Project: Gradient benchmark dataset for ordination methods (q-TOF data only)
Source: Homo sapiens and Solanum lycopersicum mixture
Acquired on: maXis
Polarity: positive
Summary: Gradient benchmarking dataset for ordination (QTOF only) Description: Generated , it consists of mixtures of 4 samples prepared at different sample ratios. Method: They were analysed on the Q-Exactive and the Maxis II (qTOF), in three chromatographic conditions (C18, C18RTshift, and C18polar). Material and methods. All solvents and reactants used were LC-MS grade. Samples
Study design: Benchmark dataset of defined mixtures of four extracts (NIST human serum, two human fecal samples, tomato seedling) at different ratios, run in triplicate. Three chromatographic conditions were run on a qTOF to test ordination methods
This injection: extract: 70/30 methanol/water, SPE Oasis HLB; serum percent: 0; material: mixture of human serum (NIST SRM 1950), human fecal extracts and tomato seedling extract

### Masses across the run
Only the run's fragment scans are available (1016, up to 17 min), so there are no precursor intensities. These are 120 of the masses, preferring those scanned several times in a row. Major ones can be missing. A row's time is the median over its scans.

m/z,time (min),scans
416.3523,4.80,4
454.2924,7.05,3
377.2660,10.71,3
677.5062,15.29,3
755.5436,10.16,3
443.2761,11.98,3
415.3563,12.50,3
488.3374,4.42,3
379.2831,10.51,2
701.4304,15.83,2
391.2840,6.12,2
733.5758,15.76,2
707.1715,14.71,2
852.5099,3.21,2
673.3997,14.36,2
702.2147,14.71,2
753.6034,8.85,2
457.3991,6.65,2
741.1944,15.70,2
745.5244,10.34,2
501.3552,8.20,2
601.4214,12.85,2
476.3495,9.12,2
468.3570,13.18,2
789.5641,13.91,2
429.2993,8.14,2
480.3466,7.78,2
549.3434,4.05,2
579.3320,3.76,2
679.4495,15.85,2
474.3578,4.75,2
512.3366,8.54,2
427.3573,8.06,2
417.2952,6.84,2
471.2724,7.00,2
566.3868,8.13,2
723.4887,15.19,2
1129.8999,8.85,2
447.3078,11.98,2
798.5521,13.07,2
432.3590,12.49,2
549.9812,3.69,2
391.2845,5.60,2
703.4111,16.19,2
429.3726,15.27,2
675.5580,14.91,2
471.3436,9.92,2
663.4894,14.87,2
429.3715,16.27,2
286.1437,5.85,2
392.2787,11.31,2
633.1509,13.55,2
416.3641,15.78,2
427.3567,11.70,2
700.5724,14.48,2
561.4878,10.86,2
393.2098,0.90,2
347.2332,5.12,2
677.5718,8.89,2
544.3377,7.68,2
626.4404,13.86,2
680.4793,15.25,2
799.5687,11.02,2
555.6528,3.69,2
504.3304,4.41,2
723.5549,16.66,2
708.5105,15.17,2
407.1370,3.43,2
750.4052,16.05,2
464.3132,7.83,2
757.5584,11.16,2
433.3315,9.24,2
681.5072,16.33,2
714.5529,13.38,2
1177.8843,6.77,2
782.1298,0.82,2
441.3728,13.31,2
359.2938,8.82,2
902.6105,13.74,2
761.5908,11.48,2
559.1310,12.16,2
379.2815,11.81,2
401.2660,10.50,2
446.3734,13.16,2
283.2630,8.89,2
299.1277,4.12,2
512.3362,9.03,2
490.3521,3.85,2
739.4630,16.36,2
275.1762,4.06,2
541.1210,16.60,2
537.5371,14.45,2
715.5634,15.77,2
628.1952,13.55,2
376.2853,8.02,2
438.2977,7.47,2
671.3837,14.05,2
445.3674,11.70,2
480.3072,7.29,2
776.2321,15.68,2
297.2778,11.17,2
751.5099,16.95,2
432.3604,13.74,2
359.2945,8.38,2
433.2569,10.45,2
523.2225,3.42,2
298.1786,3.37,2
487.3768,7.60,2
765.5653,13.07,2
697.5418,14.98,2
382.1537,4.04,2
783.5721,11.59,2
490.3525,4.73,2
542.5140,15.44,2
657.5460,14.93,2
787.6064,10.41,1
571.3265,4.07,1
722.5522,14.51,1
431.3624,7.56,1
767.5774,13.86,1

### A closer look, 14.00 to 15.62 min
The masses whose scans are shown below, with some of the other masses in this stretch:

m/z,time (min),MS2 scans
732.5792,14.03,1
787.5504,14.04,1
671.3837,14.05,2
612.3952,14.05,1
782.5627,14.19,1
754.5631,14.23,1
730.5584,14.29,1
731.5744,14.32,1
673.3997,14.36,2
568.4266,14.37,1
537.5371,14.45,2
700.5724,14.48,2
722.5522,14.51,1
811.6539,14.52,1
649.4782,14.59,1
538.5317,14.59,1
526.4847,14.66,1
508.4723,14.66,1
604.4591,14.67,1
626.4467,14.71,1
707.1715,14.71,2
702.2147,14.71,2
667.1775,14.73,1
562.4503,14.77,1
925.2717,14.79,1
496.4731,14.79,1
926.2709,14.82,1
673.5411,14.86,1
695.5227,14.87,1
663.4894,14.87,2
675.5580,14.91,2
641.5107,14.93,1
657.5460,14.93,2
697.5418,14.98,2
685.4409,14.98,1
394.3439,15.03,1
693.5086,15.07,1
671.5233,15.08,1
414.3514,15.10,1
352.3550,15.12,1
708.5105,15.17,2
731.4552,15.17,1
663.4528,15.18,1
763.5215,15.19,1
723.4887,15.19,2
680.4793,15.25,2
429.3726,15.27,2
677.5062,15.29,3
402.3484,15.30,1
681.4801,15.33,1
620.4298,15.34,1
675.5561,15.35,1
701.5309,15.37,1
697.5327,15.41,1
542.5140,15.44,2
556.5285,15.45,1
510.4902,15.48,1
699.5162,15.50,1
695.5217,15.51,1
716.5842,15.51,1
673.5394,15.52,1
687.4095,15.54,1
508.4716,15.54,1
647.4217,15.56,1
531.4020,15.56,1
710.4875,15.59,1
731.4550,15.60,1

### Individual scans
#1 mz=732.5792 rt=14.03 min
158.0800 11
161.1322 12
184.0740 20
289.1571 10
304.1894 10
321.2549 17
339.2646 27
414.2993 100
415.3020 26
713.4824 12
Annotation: By mass alone: 161.1322 C12H17+.

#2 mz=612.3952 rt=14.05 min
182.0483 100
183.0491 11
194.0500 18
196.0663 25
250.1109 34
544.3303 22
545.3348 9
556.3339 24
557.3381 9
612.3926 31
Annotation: Losses from the precursor: C4H8 to 556.3339, C5H8 to 544.3303.

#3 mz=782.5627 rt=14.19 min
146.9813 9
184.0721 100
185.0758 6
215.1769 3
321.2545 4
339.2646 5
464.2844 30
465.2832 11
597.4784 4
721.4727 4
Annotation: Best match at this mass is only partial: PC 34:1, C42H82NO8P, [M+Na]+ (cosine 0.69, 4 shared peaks).

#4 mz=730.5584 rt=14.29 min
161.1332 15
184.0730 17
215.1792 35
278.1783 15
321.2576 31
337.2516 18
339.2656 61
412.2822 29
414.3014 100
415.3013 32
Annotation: Likely formula C44H75NO7 ([M+H]+, ion C44H76NO7+). A better scan would help confirm this.
Possible structures for C44H75NO7 [M+H]+ (probability):
- CCCCCCC(O)CC=CCCCCCCCC(=O)OC1CCC2(C)C(CCC3C2CC(O)C2(C)C(C(C)CCC(=O)NCC(=O)O)CCC32)C1 (in silico), p=0.16
- not listed, p=0.84
Peaks:
- m/z 161.1332 C12H17+
- m/z 215.1792 C16H23+
- m/z 321.2576 C24H33+
- m/z 337.2516 C24H33O+
- m/z 412.2822 C26H38NO3+
- m/z 414.3014 C26H40NO3+

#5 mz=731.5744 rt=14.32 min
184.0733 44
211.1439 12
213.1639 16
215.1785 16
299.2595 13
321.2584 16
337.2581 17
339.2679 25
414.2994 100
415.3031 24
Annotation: No confident match or formula.

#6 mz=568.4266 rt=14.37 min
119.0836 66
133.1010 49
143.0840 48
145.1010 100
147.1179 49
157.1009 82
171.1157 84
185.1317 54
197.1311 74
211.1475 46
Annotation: By mass alone: 157.1009 C12H13+, 145.1010 C11H13+, 133.1010 C10H13+.

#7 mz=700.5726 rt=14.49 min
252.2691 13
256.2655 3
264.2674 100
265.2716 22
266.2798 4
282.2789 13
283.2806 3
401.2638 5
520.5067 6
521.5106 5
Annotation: [M+H]+ of HexCer 18:1;O2/16:0, C40H77NO8 (rule-based lipid annotation).
Peaks:
- m/z 252.2691 C17H34N+
- m/z 264.2674 C18H34N+
- m/z 282.2789 C18H36NO+
- m/z 520.5067 C34H66NO2+ (C6H12O6 lost)

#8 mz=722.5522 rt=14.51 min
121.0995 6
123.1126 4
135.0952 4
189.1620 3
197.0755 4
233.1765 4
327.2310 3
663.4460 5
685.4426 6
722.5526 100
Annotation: Elutes with scan 7, and together they fit one molecule, C40H77NO8, as [M+H]+ there and [M+Na]+ here. That would make the ion C40H77NNaO8+.

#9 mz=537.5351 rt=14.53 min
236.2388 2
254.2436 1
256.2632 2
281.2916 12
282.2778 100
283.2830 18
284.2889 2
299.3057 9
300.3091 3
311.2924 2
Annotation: [M+H]+ of C34H68N2O2; a weak lead is N-[2-(hexadecanoylamino)ethyl]hexadecanamide, CCCCCCCCCCCCCCCC(=O)NCCNC(=O)CCCCCCCCCCCCCCC or something close to it. Likely class: Fatty Acyls.
Possible structures for C34H68N2O2 [M+H]+ (probability):
- N-[2-(hexadecanoylamino)ethyl]hexadecanamide, CCCCCCCCCCCCCCCC(=O)NCCNC(=O)CCCCCCCCCCCCCCC, p=0.40
- not listed, p=0.60
Peaks:
- m/z 282.2778 C18H36NO+
- m/z 299.3057 C18H39N2O+

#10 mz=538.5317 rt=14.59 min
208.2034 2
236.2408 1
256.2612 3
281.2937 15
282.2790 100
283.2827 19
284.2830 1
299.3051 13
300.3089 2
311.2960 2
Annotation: Formula candidates: C33H68N3O2+, score 0.24.

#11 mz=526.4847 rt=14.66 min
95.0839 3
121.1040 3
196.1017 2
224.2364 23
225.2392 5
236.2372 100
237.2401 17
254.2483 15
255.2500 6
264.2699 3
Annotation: Best ion formula, uncertain: C32H64NO4+. A better scan would help confirm this.
Peaks:
- m/z 224.2364 C15H30N+
- m/z 236.2372 C16H30N+
- m/z 254.2483 C16H32NO+

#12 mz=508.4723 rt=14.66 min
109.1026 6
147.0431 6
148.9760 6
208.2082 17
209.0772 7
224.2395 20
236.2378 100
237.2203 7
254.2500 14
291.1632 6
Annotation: Best ion formula, uncertain: C32H62NO3+. Another ion of the same compound would help confirm this.
Peaks:
- m/z 236.2378 C16H30N+
- m/z 237.2203 C16H29O+

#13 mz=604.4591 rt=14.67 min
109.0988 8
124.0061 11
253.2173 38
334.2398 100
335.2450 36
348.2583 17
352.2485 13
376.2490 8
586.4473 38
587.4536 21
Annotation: [M+H]+ of C33H65NO6S; probably CCCCCCCCC=CCCCCC(O)C(=O)NC(CS(=O)(=O)O)C(O)CCCCCCCCCCCCCC or a near isomer. Likely class: Fatty Acyls. A better scan would help confirm this.
Peaks:
- m/z 124.0061 C2H6NO3S+
- m/z 334.2398 C17H36NO3S+
- m/z 586.4473 C33H64NO5S+ (H2O lost)

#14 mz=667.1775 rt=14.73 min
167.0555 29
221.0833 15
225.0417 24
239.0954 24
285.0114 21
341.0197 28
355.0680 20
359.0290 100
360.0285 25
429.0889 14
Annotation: Likely siloxane background ion.

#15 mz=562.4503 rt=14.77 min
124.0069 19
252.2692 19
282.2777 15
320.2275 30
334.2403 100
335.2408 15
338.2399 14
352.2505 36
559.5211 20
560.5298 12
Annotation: Likely formula C31H63NO5S ([M+H]+, ion C31H64NO5S+). Likely class: Fatty Acyls. A better scan would help confirm this.
Possible structures for C31H63NO5S [M+H]+ (probability):
- 3-hydroxy-2-(tetradecanoylamino)heptadecane-1-sulfonic acid, CCCCCCCCCCCCCCC(O)C(CS(=O)(=O)O)NC(=O)CCCCCCCCCCCCC, p=0.25
- not listed, p=0.75
Peaks:
- m/z 124.0069 C2H6NO3S+
- m/z 252.2692 C17H34N+
- m/z 282.2777 C18H36NO+
- m/z 334.2403 C17H36NO3S+
- m/z 352.2505 C17H38NO4S+

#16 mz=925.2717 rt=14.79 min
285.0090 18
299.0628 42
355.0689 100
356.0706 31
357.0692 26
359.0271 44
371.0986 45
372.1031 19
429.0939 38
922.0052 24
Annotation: Likely siloxane background ion.

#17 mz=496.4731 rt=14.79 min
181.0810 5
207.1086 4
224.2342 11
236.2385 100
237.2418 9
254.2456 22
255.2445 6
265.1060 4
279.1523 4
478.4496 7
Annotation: Ion formula C31H62NO3+; adduct and structure open. A better scan would help confirm this.

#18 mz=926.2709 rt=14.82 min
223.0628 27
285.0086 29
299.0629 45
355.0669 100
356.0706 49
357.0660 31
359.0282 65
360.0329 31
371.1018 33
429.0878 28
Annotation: Likely siloxane background ion.

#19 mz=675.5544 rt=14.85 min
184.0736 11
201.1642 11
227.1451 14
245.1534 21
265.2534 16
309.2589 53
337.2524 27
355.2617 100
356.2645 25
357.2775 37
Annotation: Best ion formula, uncertain: C42H75O6+. A better scan would help confirm this.
Peaks:
- m/z 201.1642 C15H21+
- m/z 245.1534 C16H21O2+
- m/z 265.2534 C18H33O+
- m/z 337.2524 C24H33O+
- m/z 355.2617 C24H35O2+
- m/z 357.2775 C24H37O2+

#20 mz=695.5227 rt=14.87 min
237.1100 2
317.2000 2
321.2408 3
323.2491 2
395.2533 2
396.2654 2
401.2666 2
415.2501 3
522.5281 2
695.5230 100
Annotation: Ion formula C42H72NaO6+; adduct and structure open. Another ion of the same compound would help confirm this.

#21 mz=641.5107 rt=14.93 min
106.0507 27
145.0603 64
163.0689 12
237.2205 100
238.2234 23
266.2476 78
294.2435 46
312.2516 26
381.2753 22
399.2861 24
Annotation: Likely formula C36H68N2O7 ([M+H]+, ion C36H69N2O7+). Likely class: Carboxylic acids and derivatives.
Possible structures for C36H68N2O7 [M+H]+ (probability):
- Topostin D (D640), CCCCCCCCCCCCCC(CC(=O)NCC(=O)NC(CO)C(=O)O)OC(=O)CCCCCCCCCCCC(C)C, p=0.21
- CC(C)CCCCCCCCCCCC(=O)OC(CCCCCCCCCCC(C)C)CC(=O)NCC(=O)NC(CO)C(=O)O, p=0.20
- NAGlySer 15:0/16:0, CCCCCCCCCCCCCCC(=O)OC(CCCCCCCC)CCCCCCC(=O)NCC(=O)NC(CO)C(=O)O, p=0.13
- not listed, p=0.46
Peaks:
- m/z 106.0507 C3H8NO3+
- m/z 145.0603 C5H9N2O3+
- m/z 237.2205 C16H29O+
- m/z 266.2476 C17H32NO+
- m/z 294.2435 C18H32NO2+
- m/z 312.2516 C18H34NO3+
- m/z 381.2753 C21H37N2O4+
- m/z 399.2861 C21H39N2O5+

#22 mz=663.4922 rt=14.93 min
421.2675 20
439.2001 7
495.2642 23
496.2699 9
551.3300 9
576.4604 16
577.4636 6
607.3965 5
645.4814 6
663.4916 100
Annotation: Best ion formula, uncertain: C36H68N2NaO7+.

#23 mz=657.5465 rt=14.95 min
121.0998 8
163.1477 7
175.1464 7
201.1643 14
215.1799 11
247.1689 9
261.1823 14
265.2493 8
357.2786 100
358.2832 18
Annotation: Likely formula C42H72O5 ([M+H]+, ion C42H73O5+). A better scan would help confirm this.
Possible structures for C42H72O5 [M+H]+ (probability):
- CCCCCCCCC=CCCCCCCCC(=O)OC1CCC2(C)C(CCC3C2CC(O)C2(C)C(C(C)CCC(=O)O)CCC32)C1, p=0.13
- CCCCCCCCC=CCCCCCCCC(=O)OC1CCC2(C)C(C1)CC(O)C1C2CCC2(C)C(C(C)CCC(=O)O)CCC12 (in silico), p=0.09
- CCCCCCCCC=CCCCCCCCC(=O)OC1CC2CC(O)CCC2(C)C2CCC3(C)C(C(C)CCC(=O)O)CCC3C12, p=0.04
- not listed, p=0.74
Peaks:
- m/z 163.1477 C12H19+
- m/z 201.1643 C15H21+
- m/z 215.1799 C16H23+
- m/z 247.1689 C16H23O2+
- m/z 357.2786 C24H37O2+

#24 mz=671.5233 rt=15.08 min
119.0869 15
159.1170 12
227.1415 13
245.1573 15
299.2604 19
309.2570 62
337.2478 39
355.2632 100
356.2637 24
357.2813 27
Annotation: By mass alone: 159.1170 C12H15+.

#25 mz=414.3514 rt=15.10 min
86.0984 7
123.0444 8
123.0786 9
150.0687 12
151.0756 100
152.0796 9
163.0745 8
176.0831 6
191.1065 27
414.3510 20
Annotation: By mass alone: 151.0756 C9H11O2+, 123.0444 C7H7O2+.

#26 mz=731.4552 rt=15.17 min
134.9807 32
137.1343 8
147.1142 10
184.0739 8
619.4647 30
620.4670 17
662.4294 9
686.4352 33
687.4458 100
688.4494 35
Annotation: Losses from the precursor: CH3NO to 686.4352.

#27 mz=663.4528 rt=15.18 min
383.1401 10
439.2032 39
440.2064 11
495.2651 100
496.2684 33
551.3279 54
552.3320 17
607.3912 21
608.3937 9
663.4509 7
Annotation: C42H63O4P, seen as [M+H]+. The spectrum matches Tris(2,4-di-tert-butylphenyl)phosphate, CC(C)(C)c1ccc(OP(=O)(Oc2ccc(C(C)(C)C)cc2C(C)(C)C)Oc2ccc(C(C)(C)C)cc2C(C)(C)C)c(C(C)(C)C)c1 (MSI level 2). Isomers are not excluded.
Peaks:
- m/z 383.1401 C22H24O4P+
- m/z 439.2032 C26H32O4P+
- m/z 495.2651 C30H40O4P+ (C12H24 lost)
- m/z 551.3279 C34H48O4P+ (C8H16 lost)
- m/z 607.3912 C38H56O4P+ (C4H8 lost)
- m/z 663.4509 precursor

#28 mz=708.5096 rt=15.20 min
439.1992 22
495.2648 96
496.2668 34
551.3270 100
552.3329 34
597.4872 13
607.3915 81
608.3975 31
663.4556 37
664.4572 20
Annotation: Formula candidates: C46H66N3O3+, score 0.14.

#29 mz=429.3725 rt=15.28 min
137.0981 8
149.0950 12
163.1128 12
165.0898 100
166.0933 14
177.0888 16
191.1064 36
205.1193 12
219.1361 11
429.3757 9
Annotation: Ion formula C29H49O2+; adduct and structure open. Likely class: Prenol lipids. A better scan would help confirm this.
Peaks:
- m/z 149.0950 C10H13O+
- m/z 165.0898 C10H13O2+
- m/z 191.1064 C12H15O2+
- m/z 429.3757 precursor

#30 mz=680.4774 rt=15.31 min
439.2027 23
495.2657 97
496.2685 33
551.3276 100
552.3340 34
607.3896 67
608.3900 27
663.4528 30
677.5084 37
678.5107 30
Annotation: Appears at about the same time as scan 27, and together they fit one molecule, C42H63O4P, as [M+H]+ there and [M+NH4]+ here. [M+NH4]+ of C42H63O4P, probably Tris(2,4-di-tert-butylphenyl)phosphate, CC(C)(C)c1ccc(OP(=O)(Oc2ccc(C(C)(C)C)cc2C(C)(C)C)Oc2ccc(C(C)(C)C)cc2C(C)(C)C)c(C(C)(C)C)c1. Likely class: Organic phosphoric acids and derivatives.
Possible structures for C42H63O4P [M+NH4]+ (probability):
- Tris(2,4-di-tert-butylphenyl)phosphate, CC(C)(C)c1ccc(OP(=O)(Oc2ccc(C(C)(C)C)cc2C(C)(C)C)Oc2ccc(C(C)(C)C)cc2C(C)(C)C)c(C(C)(C)C)c1, p=0.79
- not listed, p=0.21
Peaks:
- m/z 439.2027 C26H32O4P+
- m/z 495.2657 C30H40O4P+ (C12H27N lost)
- m/z 551.3276 C34H48O4P+ (C8H19N lost)
- m/z 607.3896 C38H56O4P+ (C4H11N lost)
- m/z 663.4528 C42H64O4P+ (NH3 lost)

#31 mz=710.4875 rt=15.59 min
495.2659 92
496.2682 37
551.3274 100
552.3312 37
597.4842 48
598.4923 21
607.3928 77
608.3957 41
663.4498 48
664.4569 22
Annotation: Unknown.

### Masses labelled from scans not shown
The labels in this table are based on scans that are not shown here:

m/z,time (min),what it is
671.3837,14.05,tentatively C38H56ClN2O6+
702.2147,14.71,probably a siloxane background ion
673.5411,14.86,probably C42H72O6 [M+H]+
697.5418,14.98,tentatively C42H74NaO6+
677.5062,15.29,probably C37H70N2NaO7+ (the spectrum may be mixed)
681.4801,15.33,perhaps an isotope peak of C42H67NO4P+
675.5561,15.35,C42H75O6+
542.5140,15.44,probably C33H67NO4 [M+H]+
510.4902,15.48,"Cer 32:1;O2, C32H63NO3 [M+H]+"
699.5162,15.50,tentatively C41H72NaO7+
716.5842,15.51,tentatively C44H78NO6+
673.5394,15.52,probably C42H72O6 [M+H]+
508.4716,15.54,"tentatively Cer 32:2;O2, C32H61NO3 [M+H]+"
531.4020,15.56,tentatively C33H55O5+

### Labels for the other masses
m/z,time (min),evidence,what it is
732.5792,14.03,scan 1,unknown
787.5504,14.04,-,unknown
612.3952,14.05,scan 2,unknown
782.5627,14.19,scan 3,unknown
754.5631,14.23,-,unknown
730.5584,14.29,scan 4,probably C44H75NO7 [M+H]+
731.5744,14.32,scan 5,unknown
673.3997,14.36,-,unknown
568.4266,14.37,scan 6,unknown
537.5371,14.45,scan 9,"tentatively N-[2-(hexadecanoylamino)ethyl]hexadecanamide or an isomer, C34H68N2O2 [M+H]+, usually a lab contaminant"
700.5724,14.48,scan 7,"HexCer 18:1;O2/16:0, C40H77NO8 [M+H]+"
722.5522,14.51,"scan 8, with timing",probably [M+Na]+ of the molecule that gives 700.5724 (HexCer 18:1;O2/16:0)
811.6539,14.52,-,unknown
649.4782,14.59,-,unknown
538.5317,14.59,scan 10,unknown
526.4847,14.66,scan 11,tentatively C32H64NO4+
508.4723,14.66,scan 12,tentatively C32H62NO3+
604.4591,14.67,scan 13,"likely CCCCCCCCC=CCCCCC(O)C(=O)NC(CS(=O)(=O)O)C(O)CCCCCCCCCCCCCC or an isomer, C33H65NO6S [M+H]+"
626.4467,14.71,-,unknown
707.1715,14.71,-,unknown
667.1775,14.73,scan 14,probably a siloxane background ion
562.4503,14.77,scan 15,probably C31H63NO5S [M+H]+
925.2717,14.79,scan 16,probably a siloxane background ion
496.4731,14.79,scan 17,probably C31H62NO3+
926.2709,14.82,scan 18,probably a siloxane background ion
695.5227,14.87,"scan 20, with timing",probably [M+Na]+ of the molecule that gives 673.5411 (C42H72O6)
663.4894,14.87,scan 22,tentatively C36H68N2NaO7+
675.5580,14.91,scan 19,tentatively C42H75O6+
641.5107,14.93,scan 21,probably C36H68N2O7 [M+H]+
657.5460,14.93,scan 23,probably C42H72O5 [M+H]+
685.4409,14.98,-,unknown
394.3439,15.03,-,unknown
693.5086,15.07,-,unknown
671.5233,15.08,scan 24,unknown
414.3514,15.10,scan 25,unknown
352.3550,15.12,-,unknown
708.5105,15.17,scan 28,unknown
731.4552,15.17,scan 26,unknown
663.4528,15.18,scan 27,"putatively Tris(2,4-di-tert-butylphenyl)phosphate, C42H63O4P [M+H]+, usually a lab contaminant"
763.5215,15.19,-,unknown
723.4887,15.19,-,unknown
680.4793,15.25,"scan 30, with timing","probably [M+NH4]+ of the molecule that gives 663.4528 (putatively Tris(2,4-di-tert-butylphenyl)phosphate), usually a lab contaminant"
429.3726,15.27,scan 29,probably C29H49O2+
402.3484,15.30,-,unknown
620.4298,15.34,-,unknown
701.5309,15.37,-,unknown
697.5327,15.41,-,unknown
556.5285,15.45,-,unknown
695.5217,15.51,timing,probably [M+Na]+ of the molecule that gives 673.5394 (C42H72O6)
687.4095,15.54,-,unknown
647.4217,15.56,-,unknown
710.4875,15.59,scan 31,unknown
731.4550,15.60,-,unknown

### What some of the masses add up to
- At 14.48 min, 2 masses probably come from one molecule, HexCer 18:1;O2/16:0 (C40H77NO8): 700.5724 [M+H]+ and 722.5522 [M+Na]+.
- At 14.86 min, 2 masses probably come from one molecule, C42H72O6: 673.5411 [M+H]+ and 695.5227 [M+Na]+.
- At 15.18 min, 2 masses probably come from one molecule, putatively Tris(2,4-di-tert-butylphenyl)phosphate (C42H63O4P), usually a lab contaminant: 663.4528 [M+H]+ and 680.4793 [M+NH4]+.
- At 15.52 min, 2 masses probably come from one molecule, C42H72O6: 673.5394 [M+H]+ and 695.5217 [M+Na]+.